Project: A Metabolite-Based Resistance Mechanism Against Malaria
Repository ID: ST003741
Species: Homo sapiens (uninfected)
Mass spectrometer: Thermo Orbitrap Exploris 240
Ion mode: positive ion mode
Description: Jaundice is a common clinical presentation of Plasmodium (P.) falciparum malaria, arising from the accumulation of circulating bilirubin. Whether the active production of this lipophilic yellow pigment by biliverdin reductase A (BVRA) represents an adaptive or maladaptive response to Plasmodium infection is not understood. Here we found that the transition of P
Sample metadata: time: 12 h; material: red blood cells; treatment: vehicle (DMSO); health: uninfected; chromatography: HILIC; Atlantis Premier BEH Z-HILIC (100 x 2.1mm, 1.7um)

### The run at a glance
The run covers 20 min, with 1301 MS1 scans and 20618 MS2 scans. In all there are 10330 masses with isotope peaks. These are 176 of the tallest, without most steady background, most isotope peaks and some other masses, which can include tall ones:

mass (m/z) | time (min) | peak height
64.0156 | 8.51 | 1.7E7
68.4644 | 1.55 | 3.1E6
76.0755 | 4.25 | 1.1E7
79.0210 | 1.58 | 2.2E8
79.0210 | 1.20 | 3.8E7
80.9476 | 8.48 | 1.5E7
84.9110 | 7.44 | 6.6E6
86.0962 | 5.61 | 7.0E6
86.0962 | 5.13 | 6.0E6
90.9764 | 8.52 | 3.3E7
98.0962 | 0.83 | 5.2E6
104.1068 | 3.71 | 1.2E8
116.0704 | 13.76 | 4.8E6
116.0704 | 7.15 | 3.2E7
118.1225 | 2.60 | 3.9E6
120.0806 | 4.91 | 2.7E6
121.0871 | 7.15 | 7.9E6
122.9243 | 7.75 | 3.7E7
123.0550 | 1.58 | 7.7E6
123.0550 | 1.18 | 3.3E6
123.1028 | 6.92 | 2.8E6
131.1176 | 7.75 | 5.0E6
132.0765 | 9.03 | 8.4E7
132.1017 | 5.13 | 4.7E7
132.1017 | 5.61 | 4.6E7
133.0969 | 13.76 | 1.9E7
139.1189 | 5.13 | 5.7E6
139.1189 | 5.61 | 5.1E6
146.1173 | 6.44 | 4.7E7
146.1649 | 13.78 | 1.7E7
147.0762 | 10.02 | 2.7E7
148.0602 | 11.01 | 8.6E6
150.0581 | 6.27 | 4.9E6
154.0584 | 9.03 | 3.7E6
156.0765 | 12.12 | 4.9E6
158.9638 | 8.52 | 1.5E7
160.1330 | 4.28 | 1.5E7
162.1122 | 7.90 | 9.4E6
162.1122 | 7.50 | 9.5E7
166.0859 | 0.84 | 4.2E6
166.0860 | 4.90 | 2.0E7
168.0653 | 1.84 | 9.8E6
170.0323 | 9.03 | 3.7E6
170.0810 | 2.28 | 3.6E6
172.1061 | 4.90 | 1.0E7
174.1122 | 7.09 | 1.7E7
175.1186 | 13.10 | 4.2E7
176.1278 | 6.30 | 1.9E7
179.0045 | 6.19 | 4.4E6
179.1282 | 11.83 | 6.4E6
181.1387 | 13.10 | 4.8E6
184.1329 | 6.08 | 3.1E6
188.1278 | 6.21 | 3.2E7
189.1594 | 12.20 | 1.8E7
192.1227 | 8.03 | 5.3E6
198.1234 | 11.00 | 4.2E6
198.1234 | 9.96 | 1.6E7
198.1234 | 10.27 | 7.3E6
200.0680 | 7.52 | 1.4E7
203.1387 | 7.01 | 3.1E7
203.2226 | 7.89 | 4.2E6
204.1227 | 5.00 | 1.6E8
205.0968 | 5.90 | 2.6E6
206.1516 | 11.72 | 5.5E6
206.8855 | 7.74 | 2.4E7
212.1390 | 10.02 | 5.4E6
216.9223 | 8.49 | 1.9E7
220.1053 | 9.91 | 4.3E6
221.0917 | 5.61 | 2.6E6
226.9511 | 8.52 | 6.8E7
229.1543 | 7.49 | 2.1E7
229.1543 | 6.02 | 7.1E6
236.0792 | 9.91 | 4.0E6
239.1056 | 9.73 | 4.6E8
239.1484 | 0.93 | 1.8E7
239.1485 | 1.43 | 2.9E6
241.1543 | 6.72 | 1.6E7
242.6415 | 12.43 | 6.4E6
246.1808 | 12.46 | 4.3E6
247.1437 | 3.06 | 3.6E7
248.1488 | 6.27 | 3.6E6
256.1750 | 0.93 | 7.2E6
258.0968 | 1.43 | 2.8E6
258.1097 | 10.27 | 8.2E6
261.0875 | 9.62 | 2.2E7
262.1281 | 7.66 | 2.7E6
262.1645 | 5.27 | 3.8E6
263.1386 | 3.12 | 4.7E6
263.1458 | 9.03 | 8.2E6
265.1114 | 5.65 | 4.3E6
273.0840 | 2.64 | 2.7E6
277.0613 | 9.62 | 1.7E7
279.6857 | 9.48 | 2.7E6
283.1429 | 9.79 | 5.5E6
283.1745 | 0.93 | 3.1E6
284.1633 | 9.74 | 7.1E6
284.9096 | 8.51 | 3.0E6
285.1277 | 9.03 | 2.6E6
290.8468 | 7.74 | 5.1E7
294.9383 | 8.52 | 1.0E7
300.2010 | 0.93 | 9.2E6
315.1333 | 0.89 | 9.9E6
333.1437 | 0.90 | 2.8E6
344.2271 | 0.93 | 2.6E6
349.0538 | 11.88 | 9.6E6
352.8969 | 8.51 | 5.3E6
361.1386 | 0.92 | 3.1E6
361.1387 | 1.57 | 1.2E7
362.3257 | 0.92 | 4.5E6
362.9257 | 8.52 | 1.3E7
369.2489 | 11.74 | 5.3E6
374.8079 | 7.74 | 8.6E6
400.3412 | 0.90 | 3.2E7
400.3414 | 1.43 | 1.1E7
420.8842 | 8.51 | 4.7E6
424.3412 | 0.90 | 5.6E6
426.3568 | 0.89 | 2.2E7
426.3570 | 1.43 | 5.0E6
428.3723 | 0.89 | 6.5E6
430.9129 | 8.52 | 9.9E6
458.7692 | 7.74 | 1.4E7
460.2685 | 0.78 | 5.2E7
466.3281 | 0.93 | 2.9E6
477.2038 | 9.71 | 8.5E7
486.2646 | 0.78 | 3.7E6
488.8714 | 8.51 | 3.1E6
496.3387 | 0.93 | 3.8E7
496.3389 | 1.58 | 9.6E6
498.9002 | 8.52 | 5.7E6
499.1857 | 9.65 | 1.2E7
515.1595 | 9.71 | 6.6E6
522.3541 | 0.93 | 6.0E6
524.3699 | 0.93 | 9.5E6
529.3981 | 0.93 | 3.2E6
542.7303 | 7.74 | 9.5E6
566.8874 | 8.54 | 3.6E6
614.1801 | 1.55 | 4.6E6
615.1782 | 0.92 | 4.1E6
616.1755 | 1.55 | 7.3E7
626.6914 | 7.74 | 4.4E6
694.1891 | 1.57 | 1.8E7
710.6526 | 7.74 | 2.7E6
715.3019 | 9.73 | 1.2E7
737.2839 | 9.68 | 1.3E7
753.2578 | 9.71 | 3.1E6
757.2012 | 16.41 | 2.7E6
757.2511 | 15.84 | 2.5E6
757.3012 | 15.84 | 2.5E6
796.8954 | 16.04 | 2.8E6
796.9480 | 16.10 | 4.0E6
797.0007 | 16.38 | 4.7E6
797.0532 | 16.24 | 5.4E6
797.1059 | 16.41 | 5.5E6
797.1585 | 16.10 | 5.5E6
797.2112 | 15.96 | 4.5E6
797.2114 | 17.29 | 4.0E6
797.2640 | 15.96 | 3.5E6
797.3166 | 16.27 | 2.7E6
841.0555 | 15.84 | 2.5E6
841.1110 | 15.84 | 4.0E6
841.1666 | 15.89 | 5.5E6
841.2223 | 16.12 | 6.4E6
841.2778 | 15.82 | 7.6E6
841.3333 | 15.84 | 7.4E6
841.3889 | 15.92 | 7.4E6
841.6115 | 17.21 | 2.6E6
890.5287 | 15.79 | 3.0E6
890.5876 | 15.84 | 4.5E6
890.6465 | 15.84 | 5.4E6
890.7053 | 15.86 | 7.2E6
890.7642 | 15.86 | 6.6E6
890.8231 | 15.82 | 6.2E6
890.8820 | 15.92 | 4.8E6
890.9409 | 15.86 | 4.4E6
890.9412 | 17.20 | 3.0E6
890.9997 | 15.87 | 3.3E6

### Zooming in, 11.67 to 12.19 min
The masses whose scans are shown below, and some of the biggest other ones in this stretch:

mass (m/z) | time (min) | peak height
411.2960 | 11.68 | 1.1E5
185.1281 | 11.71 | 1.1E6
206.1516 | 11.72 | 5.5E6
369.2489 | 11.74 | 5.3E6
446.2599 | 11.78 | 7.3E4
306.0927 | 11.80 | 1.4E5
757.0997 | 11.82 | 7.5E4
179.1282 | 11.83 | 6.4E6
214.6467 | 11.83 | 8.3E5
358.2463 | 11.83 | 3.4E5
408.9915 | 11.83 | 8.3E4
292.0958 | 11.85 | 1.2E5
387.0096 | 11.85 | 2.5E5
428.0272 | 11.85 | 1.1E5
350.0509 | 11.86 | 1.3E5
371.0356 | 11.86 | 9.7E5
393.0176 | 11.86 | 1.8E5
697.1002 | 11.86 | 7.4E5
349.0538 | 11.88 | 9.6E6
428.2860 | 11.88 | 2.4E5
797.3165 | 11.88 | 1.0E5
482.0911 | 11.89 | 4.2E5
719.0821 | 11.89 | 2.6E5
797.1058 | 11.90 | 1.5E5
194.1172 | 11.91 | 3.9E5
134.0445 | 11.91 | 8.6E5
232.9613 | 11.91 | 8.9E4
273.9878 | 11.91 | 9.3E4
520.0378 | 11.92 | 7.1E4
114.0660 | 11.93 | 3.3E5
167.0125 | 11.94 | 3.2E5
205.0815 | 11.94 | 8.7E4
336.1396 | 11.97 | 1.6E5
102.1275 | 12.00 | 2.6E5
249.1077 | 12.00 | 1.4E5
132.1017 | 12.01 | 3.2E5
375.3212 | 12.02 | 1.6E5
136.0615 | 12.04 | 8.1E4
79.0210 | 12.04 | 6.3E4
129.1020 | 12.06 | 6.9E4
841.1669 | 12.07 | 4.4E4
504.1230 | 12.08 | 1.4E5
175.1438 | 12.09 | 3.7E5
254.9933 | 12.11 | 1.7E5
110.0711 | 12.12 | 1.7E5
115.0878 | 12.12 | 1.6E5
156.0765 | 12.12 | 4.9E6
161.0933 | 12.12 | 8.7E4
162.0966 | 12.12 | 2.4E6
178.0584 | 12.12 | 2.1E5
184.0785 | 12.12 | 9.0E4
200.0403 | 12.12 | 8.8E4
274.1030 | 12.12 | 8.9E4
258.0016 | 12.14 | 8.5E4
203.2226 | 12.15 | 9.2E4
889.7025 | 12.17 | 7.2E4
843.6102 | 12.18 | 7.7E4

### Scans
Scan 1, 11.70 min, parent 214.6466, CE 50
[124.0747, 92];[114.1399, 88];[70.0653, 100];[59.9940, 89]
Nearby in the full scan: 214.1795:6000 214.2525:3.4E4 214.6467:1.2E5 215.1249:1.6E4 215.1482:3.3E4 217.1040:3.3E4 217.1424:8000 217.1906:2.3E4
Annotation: Likely multiply charged ion. Another ion of the same compound would help confirm this.

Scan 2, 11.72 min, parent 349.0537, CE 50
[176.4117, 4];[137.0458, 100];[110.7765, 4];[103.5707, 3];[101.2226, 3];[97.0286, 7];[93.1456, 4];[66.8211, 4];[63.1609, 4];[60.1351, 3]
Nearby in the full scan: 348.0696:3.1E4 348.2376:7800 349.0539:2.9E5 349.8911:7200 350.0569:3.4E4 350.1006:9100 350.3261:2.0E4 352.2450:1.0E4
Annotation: Likely Inosine-5'-monophosphate, O=c1nc[nH]c2c1ncn2C1OC(COP(=O)(O)O)C(O)C1O (C10H13N4O8P, [M+H]+). Likely class: Purine nucleotides.
Ranked candidates for C10H13N4O8P [M+H]+:
- 0.88 Inosine-5'-monophosphate, O=c1nc[nH]c2c1ncn2C1OC(COP(=O)(O)O)C(O)C1O
- 0.12 not listed
Fragment ions:
- 97.0286 = C5H5O2+
- 137.0458 = C5H5N4O+ (piece *n1cnc2c(=O)nc[nH]c21)

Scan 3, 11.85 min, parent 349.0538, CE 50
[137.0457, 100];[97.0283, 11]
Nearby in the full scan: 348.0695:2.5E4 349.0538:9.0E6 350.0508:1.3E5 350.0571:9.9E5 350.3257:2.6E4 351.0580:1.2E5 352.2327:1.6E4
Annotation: C10H13N4O8P, seen as [M+H]+. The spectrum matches Inosine-5'-monophosphate, O=P(O)(O)OCC1OC(n2cnc3c(O)ncnc32)C(O)C1O (MSI level 2). Regioisomers cannot be ruled out by MS2. Class: Nucleosides, nucleotides, and analogues > Purine nucleotides.
Fragment ions:
- 97.0283 = C5H5O2+
- 137.0457 = C5H5N4O+ (piece *n1cnc2c(O)ncnc21)

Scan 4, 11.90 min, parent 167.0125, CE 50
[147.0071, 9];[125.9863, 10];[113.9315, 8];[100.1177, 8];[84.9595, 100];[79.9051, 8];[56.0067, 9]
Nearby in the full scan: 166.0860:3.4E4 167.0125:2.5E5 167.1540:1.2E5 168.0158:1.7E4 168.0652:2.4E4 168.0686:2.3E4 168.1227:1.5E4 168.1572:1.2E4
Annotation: Likely inorganic or metal-containing ion.

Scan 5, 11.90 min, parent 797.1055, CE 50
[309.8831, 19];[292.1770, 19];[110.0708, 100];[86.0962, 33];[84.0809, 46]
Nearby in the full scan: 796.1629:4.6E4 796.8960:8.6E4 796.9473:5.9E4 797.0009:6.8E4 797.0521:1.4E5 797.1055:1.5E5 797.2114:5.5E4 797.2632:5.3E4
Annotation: Small ions: 110.0708 C5H8N3+, 86.0962 C5H12N+, 84.0809 C5H10N+. Often a marker: 110.0708 (histidine immonium), 86.0962 (leucine or isoleucine immonium), 84.0809 (lysine or pipecolate immonium); isomers are possible. No formula scored well. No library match. The spectrum may be mixed.

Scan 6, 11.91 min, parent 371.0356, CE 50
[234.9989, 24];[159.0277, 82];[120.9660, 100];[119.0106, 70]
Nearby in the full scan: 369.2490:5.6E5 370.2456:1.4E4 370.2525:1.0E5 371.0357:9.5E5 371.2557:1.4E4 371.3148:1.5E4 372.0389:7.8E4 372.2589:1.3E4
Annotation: Appears at about the same time as scan 2, and together they fit one molecule, C10H13N4O8P, as [M+H]+ there and [M+Na]+ here. Likely Inosine-5'-monophosphate, O=c1nc[nH]c2c1ncn2C1OC(COP(=O)(O)O)C(O)C1O (C10H13N4O8P, [M+Na]+). Likely class: Purine nucleotides.
Ranked candidates for C10H13N4O8P [M+Na]+:
- 0.74 Inosine-5'-monophosphate, O=c1nc[nH]c2c1ncn2C1OC(COP(=O)(O)O)C(O)C1O
- 0.26 not listed

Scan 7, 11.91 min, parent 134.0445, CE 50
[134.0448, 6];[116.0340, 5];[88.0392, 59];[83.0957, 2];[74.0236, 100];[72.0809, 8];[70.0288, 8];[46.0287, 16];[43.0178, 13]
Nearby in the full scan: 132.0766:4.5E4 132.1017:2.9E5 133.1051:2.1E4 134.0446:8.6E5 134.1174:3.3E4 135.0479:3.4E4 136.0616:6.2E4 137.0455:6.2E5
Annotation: [M+H]+, C4H7NO4, NC(CC(=O)O)C(=O)O, Aspartic acid [level 2] No standard was run, so an isomer is possible. Belongs to Organic acids and derivatives / Carboxylic acids and derivatives.
Fragment ions:
- 43.0178 = C2H3O+ (loss of C2H5NO3)
- 46.0287 = CH4NO+ (loss of C3H4O3)
- 70.0288 = C3H4NO+ (loss of CH2O2 + H2O)
- 74.0236 = C2H4NO2+ (loss of C2H4O2)
- 88.0392 = C3H6NO2+ (loss of CH2O2)
- 116.0340 = C4H6NO3+ (loss of H2O)
- 134.0448 = C4H8NO4+ (precursor)

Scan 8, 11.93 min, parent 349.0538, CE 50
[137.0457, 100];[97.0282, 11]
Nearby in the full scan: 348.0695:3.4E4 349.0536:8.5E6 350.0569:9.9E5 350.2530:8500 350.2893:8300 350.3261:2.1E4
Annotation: Likely Inosine-5'-monophosphate, O=c1nc[nH]c2c1ncn2C1OC(COP(=O)(O)O)C(O)C1O (C10H13N4O8P, [M+H]+). Likely class: Purine nucleotides.
Ranked candidates for C10H13N4O8P [M+H]+:
- 0.88 Inosine-5'-monophosphate, O=c1nc[nH]c2c1ncn2C1OC(COP(=O)(O)O)C(O)C1O
- 0.12 not listed
Fragment ions:
- 97.0282 = C5H5O2+
- 137.0457 = C5H5N4O+ (piece *n1cnc2c(=O)nc[nH]c21)

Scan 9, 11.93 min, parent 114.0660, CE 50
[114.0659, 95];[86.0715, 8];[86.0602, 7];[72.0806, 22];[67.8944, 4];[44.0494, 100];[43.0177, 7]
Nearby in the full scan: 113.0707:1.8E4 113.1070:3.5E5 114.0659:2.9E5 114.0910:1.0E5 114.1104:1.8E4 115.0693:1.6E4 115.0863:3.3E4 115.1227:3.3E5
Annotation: Likely Creatinine, CN1CC(=O)NC1=N (C4H7N3O, [M+H]+). Likely class: Carboxylic acids and derivatives.
Ranked candidates for C4H7N3O [M+H]+:
- 0.87 Creatinine, CN1CC(=O)NC1=N
- 0.13 not listed
Fragment ions:
- 43.0177 = C2H3O+ (loss of C2H5N3)
- 44.0494 = C2H6N+ (loss of C2H2N2O)
- 86.0715 = C3H8N3+ (loss of CO)
- 114.0659 = C4H8N3O+ (precursor)

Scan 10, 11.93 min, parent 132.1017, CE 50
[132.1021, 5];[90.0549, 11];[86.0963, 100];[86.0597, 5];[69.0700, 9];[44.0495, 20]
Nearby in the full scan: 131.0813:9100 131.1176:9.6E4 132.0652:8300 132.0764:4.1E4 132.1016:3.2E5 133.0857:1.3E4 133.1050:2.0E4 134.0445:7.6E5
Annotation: [M+H]+ of C6H13NO2; probably Leucine, CC(C)CC(N)C(=O)O or a near isomer. Likely class: Carboxylic acids and derivatives.
Fragment ions:
- 44.0495 = C2H6N+ (loss of C4H8O2)
- 69.0700 = C5H9+ (loss of CH5NO2)
- 86.0597 = C4H8NO+ (loss of C2H6O)
- 86.0963 = C5H12N+ (loss of CH2O2)
- 90.0549 = C3H8NO2+ (loss of C3H6)
- 132.1021 = C6H14NO2+ (precursor)

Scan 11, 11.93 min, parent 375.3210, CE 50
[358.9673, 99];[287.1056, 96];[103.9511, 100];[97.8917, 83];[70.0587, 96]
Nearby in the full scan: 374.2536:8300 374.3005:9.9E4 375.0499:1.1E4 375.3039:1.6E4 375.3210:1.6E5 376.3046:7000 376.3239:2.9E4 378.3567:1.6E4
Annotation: Ion formula probably C20H43N2O4+. A better scan would help confirm this. Much of the strong signal is not assigned to this ion.

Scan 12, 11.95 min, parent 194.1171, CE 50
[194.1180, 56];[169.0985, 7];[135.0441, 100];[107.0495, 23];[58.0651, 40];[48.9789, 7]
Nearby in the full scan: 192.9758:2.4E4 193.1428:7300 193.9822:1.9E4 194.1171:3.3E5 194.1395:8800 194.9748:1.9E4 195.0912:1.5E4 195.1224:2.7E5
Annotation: Losses from the precursor: C3H9N to 135.0441. Small ions: 58.0651 C3H8N+. No formula scored well. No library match.

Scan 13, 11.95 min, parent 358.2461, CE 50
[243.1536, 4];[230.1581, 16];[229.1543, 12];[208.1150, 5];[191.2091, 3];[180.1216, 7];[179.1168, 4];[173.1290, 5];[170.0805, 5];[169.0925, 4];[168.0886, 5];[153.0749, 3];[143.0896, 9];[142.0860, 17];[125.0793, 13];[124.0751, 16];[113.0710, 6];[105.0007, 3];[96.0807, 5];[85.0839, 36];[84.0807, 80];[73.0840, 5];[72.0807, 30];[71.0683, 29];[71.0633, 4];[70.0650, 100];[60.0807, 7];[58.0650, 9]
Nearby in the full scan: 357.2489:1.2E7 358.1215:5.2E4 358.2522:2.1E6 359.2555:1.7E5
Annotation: Small ions: 142.0860 C7H12NO2+, 113.0710 C5H9N2O+, 84.0807 C5H10N+, 72.0807 C4H10N+, 70.0650 C4H8N+, 60.0807 C3H10N+, 58.0650 C3H8N+. Often a marker: 84.0807 (lysine or pipecolate immonium), 70.0650 (proline immonium); isomers are possible. No formula scored well. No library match. The spectrum may be mixed.

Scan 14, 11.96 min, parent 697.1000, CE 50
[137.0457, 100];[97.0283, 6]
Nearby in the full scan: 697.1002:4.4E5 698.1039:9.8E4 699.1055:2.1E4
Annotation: This mass peaks at the same time as that of scan 2, and the two masses fit one molecule, C10H13N4O8P, as [M+H]+ there and [2M+H]+ here. [2M+H]+ of C10H13N4O8P; a weak lead is Inosine-5'-monophosphate, O=c1nc[nH]c2c1ncn2C1OC(COP(=O)(O)O)C(O)C1O or something close to it. Another ion of the same compound would help confirm this.
Fragment ions:
- 97.0283 = C5H5O2+
- 137.0457 = C5H5N4O+

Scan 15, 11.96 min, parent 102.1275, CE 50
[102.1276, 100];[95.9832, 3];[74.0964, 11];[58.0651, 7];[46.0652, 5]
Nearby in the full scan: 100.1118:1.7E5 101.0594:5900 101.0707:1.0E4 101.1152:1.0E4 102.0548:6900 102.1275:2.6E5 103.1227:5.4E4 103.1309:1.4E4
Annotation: Likely Triethylamine, CCN(CC)CC (C6H15N, [M+H]+). Likely class: Organonitrogen compounds.
Ranked candidates for C6H15N [M+H]+:
- 0.71 Triethylamine, CCN(CC)CC
- 0.29 not listed
Fragment ions:
- 46.0652 = C2H8N+ (loss of C4H8)
- 58.0651 = C3H8N+ (loss of C3H8)
- 74.0964 = C4H12N+ (loss of C2H4)
- 102.1276 = C6H16N+ (precursor)

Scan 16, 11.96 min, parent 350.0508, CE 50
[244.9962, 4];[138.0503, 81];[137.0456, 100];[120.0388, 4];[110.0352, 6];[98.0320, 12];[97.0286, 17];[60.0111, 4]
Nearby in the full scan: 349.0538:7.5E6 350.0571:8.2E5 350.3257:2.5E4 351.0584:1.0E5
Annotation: Small ions: 137.0456 C5H5N4O+, 110.0352 C4H4N3O+, 97.0286 C5H5O2+. No formula scored well. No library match. The spectrum may be mixed.

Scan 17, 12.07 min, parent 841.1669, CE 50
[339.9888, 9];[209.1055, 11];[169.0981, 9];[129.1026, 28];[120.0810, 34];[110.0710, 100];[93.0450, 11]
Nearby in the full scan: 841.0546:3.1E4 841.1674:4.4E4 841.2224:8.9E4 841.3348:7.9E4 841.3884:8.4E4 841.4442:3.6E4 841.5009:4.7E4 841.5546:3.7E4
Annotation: Small ions: 120.0810 C8H10N+, 110.0710 C5H8N3+, 93.0450 C5H5N2+. Often a marker: 120.0810 (phenylalanine immonium), 110.0710 (histidine immonium); isomers are possible. No formula scored well. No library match. The spectrum may be mixed.

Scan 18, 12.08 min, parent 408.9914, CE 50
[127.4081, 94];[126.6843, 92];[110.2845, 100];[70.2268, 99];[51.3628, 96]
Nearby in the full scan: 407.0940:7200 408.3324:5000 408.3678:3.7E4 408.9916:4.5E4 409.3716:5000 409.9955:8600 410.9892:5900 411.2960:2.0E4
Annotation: The ion is C10H12KN4NaO8P+. Another ion of the same compound would help confirm this. Much of the strong signal is not assigned to this ion.

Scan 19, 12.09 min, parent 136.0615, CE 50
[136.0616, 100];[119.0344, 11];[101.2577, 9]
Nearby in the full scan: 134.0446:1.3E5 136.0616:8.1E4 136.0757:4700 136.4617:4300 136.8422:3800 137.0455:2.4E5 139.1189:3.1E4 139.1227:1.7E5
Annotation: The ion is C5H6N5+. A better scan would help confirm this.
Fragment ions:
- 119.0344 = C5H3N4+ (loss of NH3)
- 136.0616 = C5H6N5+ (precursor)

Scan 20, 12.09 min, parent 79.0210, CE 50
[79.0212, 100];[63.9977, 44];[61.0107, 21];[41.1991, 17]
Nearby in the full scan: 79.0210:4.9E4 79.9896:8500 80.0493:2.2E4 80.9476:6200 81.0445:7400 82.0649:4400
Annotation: [M+H]+ of C2H6OS: Dimethyl sulfoxide, C[S+](C)[O-].
Ranked candidates for C2H6OS [M+H]+:
- 0.90 Dimethyl sulfoxide, C[S+](C)[O-]
- 0.10 not listed
Fragment ions:
- 61.0107 = C2H5S+ (loss of H2O)
- 79.0212 = C2H7OS+ (precursor)

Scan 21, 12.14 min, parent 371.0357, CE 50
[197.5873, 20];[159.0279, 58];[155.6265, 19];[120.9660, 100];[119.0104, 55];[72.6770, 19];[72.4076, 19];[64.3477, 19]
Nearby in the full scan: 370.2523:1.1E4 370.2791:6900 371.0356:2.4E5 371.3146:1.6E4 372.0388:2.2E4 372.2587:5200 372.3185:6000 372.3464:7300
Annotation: This mass peaks at the same time as that of scan 2, and the two masses fit one molecule, C10H13N4O8P, as [M+H]+ there and [M+Na]+ here. Likely Inosine-5'-monophosphate, O=c1nc[nH]c2c1ncn2C1OC(COP(=O)(O)O)C(O)C1O (C10H13N4O8P, [M+Na]+). Much of the strong signal is not assigned to this ion.

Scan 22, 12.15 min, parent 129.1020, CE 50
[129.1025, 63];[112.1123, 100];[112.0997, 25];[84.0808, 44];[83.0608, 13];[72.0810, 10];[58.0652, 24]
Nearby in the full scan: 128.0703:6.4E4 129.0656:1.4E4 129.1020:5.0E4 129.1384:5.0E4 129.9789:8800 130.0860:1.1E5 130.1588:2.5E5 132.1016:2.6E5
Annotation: The ion is C6H13N2O+. The spectrum may be mixed.
Ranked candidates for C6H12N2O [M+H]+:
- 0.21 1-oxido-4-aza-1-azoniabicyclo[2.2.2]octane, [O-][N+]12CCN(CC1)CC2
- 0.04 6-hydroxy-1,6-diazabicyclo[3.2.1]octane, ON1CN2CCCC1C2
- 0.75 not listed
Fragment ions:
- 58.0652 = C3H8N+ (loss of C3H5NO)
- 72.0810 = C4H10N+ (loss of C2H3NO)
- 83.0608 = C4H7N2+ (loss of C2H6O)
- 84.0808 = C5H10N+ (loss of CH3NO)
- 129.1025 = C6H13N2O+ (precursor)

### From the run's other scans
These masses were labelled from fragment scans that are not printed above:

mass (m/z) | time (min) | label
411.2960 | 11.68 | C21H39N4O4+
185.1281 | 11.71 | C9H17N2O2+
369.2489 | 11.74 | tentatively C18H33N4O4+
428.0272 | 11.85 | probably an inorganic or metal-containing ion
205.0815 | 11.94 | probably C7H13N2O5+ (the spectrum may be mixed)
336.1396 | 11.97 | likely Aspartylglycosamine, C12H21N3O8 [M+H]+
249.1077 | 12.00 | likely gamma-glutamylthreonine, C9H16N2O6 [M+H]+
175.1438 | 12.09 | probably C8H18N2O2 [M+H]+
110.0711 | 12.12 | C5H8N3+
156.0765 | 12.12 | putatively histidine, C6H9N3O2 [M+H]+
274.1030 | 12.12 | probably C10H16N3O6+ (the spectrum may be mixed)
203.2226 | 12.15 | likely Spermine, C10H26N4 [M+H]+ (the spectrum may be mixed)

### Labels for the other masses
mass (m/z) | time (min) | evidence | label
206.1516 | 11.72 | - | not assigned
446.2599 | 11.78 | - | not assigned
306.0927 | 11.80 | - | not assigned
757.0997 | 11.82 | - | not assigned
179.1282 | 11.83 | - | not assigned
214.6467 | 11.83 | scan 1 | probably a multiply charged ion
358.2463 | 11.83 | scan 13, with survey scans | probably an isotope peak of 357.2490
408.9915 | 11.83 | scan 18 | probably C10H12KN4NaO8P+ (the spectrum may be mixed)
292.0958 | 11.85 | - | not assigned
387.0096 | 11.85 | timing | probably [M+K]+ of the molecule that gives 349.0538 (likely Inosine-5'-monophosphate)
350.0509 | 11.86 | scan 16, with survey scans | probably an isotope peak of 349.0538
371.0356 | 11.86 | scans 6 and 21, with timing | probably [M+Na]+ of the molecule that gives 349.0538 (likely Inosine-5'-monophosphate)
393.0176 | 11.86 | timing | probably [M+2Na-H]+ of the molecule that gives 349.0538 (likely Inosine-5'-monophosphate)
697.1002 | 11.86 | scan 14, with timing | probably [2M+H]+ of the molecule that gives 349.0538 (likely Inosine-5'-monophosphate)
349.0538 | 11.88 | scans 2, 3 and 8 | likely Inosine-5'-monophosphate, C10H13N4O8P [M+H]+
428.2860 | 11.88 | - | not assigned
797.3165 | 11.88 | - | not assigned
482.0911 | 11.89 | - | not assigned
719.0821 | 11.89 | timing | probably [2M+Na]+ of the molecule that gives 349.0538 (likely Inosine-5'-monophosphate)
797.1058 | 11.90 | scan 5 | not assigned
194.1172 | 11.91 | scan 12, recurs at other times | not assigned (perhaps background, or a peak's tail)
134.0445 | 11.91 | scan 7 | putatively Aspartic acid, C4H7NO4 [M+H]+
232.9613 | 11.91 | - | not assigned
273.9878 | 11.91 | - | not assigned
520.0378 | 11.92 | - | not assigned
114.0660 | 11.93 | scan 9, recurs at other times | likely Creatinine, C4H7N3O [M+H]+ (perhaps background, or a peak's tail)
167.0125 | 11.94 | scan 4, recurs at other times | probably an inorganic or metal-containing ion (perhaps background, or a peak's tail)
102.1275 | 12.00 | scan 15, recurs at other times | likely Triethylamine, C6H15N [M+H]+, usually a lab contaminant (perhaps background, or a peak's tail)
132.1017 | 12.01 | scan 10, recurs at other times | likely Leucine or an isomer, C6H13NO2 [M+H]+ (perhaps background, or a peak's tail)
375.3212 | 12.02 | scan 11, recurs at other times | tentatively C20H43N2O4+ (the spectrum may be mixed) (perhaps background, or a peak's tail)
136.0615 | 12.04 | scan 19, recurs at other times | probably C5H6N5+ (perhaps background, or a peak's tail)
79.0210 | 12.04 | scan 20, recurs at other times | Dimethyl sulfoxide, C2H6OS [M+H]+, usually a lab contaminant (perhaps background, or a peak's tail)
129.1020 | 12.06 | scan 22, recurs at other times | C6H13N2O+ (the spectrum may be mixed) (perhaps background, or a peak's tail)
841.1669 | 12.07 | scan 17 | not assigned
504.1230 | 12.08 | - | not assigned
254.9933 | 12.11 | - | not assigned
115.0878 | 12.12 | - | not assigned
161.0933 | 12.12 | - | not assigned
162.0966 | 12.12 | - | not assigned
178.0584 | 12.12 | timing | probably [M+Na]+ of the molecule that gives 156.0765 (putatively histidine)
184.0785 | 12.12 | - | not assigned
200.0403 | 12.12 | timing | probably [M+2Na-H]+ of the molecule that gives 156.0765 (putatively histidine)
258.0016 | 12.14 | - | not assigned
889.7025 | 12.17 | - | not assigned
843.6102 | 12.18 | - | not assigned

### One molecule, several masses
- At 11.88 min, 6 masses probably come from one molecule, likely Inosine-5'-monophosphate (C10H13N4O8P): 349.0538 [M+H]+, 371.0356 [M+Na]+, 387.0096 [M+K]+, 393.0176 [M+2Na-H]+, 697.1002 [2M+H]+ and 719.0821 [2M+Na]+.
- At 12.12 min, 3 masses probably come from one molecule, putatively histidine (C6H9N3O2): 156.0765 [M+H]+, 178.0584 [M+Na]+ and 200.0403 [M+2Na-H]+.